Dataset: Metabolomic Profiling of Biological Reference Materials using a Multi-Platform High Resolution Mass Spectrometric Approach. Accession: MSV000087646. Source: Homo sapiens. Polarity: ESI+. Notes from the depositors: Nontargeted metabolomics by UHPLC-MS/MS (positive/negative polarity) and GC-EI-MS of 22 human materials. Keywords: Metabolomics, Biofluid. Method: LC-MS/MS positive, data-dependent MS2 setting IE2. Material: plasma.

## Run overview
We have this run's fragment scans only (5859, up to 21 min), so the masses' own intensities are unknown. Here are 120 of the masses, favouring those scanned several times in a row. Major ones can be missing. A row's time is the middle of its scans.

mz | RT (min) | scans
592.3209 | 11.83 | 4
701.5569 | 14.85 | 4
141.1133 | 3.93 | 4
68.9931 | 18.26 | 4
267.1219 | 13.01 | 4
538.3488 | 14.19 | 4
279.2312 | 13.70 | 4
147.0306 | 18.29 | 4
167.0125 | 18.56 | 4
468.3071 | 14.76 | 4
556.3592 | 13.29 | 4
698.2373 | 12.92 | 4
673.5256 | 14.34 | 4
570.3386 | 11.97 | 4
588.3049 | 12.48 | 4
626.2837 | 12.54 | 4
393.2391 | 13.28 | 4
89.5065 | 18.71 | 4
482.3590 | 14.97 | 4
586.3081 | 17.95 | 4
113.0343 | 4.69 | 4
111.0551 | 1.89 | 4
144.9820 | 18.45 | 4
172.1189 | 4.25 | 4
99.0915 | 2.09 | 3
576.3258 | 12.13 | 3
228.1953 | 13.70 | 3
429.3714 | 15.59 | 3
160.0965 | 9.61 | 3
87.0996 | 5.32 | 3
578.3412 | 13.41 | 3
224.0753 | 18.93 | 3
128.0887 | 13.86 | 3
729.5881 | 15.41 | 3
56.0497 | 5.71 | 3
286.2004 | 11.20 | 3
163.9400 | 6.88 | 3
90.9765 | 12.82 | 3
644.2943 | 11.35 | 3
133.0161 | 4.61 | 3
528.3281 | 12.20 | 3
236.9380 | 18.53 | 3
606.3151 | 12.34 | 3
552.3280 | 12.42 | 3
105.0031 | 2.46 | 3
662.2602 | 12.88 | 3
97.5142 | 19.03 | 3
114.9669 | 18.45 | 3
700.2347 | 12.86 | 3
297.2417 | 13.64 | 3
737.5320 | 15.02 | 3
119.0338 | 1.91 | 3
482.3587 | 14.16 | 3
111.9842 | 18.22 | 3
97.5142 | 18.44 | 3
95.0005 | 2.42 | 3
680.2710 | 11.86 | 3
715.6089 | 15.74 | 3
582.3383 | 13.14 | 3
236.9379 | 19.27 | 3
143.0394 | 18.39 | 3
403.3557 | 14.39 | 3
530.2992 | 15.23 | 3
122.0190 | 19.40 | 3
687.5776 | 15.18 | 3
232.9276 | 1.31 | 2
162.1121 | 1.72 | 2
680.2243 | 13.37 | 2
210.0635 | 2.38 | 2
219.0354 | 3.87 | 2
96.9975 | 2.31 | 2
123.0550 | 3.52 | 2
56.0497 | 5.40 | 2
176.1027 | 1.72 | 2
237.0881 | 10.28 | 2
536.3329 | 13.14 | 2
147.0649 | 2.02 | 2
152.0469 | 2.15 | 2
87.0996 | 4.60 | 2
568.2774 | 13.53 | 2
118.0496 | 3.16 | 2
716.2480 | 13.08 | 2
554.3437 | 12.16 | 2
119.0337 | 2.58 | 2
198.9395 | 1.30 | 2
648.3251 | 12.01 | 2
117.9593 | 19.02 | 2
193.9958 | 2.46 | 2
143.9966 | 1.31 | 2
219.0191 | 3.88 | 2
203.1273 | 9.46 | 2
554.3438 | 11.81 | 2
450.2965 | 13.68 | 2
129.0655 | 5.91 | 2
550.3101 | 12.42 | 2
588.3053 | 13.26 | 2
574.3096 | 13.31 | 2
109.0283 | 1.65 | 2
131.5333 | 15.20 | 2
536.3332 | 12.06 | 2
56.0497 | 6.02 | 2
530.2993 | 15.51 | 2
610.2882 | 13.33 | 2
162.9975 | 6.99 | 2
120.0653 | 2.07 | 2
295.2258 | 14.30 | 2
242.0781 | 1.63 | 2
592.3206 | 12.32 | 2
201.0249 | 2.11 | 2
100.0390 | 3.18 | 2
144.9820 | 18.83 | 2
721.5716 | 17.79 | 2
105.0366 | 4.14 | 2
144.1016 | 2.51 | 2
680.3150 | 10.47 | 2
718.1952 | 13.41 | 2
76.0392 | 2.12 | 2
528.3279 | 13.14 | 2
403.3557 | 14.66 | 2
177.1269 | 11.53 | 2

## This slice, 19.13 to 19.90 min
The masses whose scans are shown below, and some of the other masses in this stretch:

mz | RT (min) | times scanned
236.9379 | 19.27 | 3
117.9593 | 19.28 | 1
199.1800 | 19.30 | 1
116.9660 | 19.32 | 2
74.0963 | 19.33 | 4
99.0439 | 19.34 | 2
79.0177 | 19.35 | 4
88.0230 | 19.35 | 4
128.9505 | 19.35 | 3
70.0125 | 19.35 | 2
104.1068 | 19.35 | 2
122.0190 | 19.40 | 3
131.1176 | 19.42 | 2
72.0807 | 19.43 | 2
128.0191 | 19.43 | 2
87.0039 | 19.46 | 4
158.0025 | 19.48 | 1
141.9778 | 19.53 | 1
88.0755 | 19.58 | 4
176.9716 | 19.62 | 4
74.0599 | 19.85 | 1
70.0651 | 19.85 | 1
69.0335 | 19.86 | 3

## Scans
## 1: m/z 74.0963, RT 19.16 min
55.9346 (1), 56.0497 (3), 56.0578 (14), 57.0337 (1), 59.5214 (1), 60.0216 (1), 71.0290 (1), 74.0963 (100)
Ion formula probably C4H12N+.

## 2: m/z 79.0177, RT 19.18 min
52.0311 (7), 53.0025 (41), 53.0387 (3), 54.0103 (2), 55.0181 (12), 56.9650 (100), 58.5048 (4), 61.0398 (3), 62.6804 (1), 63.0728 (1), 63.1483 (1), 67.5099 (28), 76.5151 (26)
Ion formula C5H3O+; adduct and structure open. May be an in-source fragment. Much of the strong signal is not assigned to this ion.

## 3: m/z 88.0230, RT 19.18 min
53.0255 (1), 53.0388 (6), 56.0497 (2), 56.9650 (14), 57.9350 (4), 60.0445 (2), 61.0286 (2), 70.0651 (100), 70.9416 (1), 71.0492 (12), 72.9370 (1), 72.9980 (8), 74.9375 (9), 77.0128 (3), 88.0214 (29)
Unassigned.

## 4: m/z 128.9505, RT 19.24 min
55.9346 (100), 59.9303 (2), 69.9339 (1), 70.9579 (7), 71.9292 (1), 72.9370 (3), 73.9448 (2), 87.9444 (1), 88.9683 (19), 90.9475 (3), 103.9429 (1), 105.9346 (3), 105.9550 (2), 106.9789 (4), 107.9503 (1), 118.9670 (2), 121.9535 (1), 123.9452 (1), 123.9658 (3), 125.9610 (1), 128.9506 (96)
Reads as inorganic or metal-containing ion.

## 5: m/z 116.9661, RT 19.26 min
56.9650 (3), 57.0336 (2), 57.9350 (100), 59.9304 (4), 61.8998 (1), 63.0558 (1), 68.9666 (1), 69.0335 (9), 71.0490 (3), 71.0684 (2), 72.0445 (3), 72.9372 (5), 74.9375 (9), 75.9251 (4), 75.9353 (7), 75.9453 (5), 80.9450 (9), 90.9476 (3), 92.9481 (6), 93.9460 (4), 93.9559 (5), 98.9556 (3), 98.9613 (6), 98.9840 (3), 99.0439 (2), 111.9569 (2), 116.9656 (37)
Reads as inorganic or metal-containing ion.

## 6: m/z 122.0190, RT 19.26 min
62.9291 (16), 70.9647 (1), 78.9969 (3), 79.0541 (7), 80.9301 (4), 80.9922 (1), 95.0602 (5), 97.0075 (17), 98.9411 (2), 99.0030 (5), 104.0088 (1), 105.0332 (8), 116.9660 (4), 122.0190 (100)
Not annotated.

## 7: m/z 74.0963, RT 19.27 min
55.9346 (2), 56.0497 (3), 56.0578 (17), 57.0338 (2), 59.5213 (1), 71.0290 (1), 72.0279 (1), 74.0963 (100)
Ion formula probably C4H12N+.

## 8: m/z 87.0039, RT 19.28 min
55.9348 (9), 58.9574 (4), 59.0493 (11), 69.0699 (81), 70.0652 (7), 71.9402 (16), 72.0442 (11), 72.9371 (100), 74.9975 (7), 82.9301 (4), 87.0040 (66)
Unknown.

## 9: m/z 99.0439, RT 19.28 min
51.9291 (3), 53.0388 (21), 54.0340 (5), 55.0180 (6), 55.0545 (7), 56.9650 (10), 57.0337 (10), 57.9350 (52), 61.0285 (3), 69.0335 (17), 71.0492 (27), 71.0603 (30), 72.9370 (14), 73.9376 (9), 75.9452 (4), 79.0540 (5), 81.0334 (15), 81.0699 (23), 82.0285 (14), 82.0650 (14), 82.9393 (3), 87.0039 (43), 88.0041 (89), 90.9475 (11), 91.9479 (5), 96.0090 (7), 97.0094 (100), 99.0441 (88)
Ion formula probably C5H7O2+.

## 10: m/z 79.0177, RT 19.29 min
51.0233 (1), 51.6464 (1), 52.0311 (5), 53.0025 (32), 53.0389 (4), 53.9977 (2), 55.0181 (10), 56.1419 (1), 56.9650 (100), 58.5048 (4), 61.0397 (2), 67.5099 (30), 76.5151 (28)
Ion formula C5H3O+; adduct and structure open. May be an in-source fragment. Much of the strong signal is not assigned to this ion.

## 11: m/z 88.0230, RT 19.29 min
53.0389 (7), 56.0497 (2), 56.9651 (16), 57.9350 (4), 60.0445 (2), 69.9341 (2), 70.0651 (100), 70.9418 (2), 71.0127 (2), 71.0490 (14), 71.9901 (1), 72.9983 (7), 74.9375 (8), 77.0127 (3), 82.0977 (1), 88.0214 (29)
Unassigned.

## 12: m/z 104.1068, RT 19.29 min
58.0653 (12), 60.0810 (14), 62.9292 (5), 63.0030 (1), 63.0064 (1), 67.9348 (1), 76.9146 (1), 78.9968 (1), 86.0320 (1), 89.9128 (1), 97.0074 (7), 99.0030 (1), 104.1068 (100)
Tentatively Choline, C[N+](C)(C)CCO (C5H14NO, [M]+). Class: Organonitrogen compounds.
Assigned peaks:
58.0653 C3H8N+ (loss of C2H6O)
60.0810 C3H10N+ (loss of C2H4O)
104.1068 C5H14NO+ (precursor)
Candidates for C5H14NO [M]+, with the chance of each:
Choline, C[N+](C)(C)CCO (0.67)
other (0.33)

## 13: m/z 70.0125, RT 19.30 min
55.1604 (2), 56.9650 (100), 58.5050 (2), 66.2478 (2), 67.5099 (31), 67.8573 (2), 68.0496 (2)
Reads as inorganic or metal-containing ion. A better scan would help confirm this.

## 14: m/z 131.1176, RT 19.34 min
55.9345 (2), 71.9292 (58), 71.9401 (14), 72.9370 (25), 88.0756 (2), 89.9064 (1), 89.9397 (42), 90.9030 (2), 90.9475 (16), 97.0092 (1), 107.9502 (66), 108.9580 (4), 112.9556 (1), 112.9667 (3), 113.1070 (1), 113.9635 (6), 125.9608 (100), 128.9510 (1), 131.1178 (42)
Ion formula C6H15N2O+; adduct and structure open. Much of the strong signal is not assigned to this ion.

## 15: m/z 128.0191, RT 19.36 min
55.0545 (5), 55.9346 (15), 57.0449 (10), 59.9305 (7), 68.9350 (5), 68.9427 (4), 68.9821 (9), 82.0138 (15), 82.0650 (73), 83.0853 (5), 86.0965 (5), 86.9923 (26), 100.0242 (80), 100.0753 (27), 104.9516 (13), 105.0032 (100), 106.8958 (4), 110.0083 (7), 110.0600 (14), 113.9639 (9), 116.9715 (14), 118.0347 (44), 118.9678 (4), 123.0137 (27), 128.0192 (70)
Probably not a sample metabolite as such: magnesium adduct ion, MgC3H6NO3+.

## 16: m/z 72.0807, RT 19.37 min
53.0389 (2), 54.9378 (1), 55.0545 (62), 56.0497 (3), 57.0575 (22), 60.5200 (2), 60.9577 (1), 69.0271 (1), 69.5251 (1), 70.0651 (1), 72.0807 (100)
C4H10N+; most likely C4H9N as [M+H]+. No structure assigned.
Assigned peaks:
55.0545 C4H7+ (loss of NH3)
56.0497 C3H6N+ (loss of CH4)
72.0807 C4H10N+ (precursor)
Candidates, with the chance of each:
Pyrrolidine, C1CCNC1 as [M+H]+ (0.12)
1-amino-2-methylpropan-2-ol, CC(C)(O)CN as [M+H-H2O]+ (0.05)
other (0.83)

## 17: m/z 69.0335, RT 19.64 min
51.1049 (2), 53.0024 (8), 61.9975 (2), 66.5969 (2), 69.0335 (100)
Ion formula C4H5O+; adduct and structure open. Another ion of the same compound would help confirm this.
Assigned peaks:
53.0024 C3HO+ (loss of CH4)
69.0335 C4H5O+ (precursor)

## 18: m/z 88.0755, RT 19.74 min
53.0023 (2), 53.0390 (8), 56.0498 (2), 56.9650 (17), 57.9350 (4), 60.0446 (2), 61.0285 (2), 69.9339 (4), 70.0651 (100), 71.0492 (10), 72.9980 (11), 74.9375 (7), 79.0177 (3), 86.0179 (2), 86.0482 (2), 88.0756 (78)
Ion formula probably C4H10NO+. May be an in-source fragment.
Assigned peaks:
53.0390 C4H5+ (loss of H2O + NH3)
70.0651 C4H8N+ (loss of H2O)
71.0492 C4H7O+ (loss of NH3)
88.0756 C4H10NO+ (precursor)

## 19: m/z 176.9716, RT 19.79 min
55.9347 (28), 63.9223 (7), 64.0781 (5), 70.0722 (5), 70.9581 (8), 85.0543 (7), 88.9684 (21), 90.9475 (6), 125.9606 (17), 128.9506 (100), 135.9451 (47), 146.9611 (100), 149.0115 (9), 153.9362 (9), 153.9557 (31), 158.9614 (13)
Reads as inorganic or metal-containing ion.

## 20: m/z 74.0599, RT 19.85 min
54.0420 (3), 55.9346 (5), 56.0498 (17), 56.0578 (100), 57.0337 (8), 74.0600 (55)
C3H8NO+; most likely C3H7NO as [M+H]+. No structure assigned.

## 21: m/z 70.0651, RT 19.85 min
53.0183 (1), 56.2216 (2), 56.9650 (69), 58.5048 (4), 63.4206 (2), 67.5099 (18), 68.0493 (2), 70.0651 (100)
Ion formula probably C4H8N+.

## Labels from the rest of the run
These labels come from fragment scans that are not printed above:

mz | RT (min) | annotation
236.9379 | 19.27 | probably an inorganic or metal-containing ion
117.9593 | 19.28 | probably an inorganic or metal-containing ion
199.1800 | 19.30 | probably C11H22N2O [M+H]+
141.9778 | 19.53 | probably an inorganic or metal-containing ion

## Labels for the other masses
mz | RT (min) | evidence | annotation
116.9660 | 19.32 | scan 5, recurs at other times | probably an inorganic or metal-containing ion (perhaps background, or a peak's tail)
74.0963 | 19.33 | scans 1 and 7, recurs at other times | tentatively C4H12N+ (perhaps background, or a peak's tail)
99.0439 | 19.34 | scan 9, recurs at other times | tentatively C5H7O2+ (perhaps background, or a peak's tail)
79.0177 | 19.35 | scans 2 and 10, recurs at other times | probably C5H3O+ (the spectrum may be mixed) (perhaps background, or a peak's tail)
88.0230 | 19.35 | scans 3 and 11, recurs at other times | unknown (perhaps background, or a peak's tail)
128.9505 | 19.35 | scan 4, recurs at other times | probably an inorganic or metal-containing ion (perhaps background, or a peak's tail)
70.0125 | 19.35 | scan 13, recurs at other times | probably an inorganic or metal-containing ion (perhaps background, or a peak's tail)
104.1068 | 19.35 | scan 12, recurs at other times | tentatively Choline, C5H14NO [M]+ (perhaps background, or a peak's tail)
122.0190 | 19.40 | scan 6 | unknown
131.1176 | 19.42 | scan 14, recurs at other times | probably C6H15N2O+ (the spectrum may be mixed) (perhaps background, or a peak's tail)
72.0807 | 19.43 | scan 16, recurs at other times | probably C4H9N [M+H]+ (perhaps background, or a peak's tail)
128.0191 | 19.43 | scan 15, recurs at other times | probably a magnesium adduct ion (perhaps background, or a peak's tail)
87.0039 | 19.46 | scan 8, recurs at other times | unknown (perhaps background, or a peak's tail)
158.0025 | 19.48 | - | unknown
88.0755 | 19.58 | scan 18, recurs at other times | tentatively C4H10NO+ (perhaps background, or a peak's tail)
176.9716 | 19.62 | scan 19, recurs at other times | probably an inorganic or metal-containing ion (perhaps background, or a peak's tail)
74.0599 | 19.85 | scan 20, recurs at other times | probably C3H7NO [M+H]+ (perhaps background, or a peak's tail)
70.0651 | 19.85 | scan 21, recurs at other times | tentatively C4H8N+ (perhaps background, or a peak's tail)
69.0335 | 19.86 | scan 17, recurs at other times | probably C4H5O+ (perhaps background, or a peak's tail)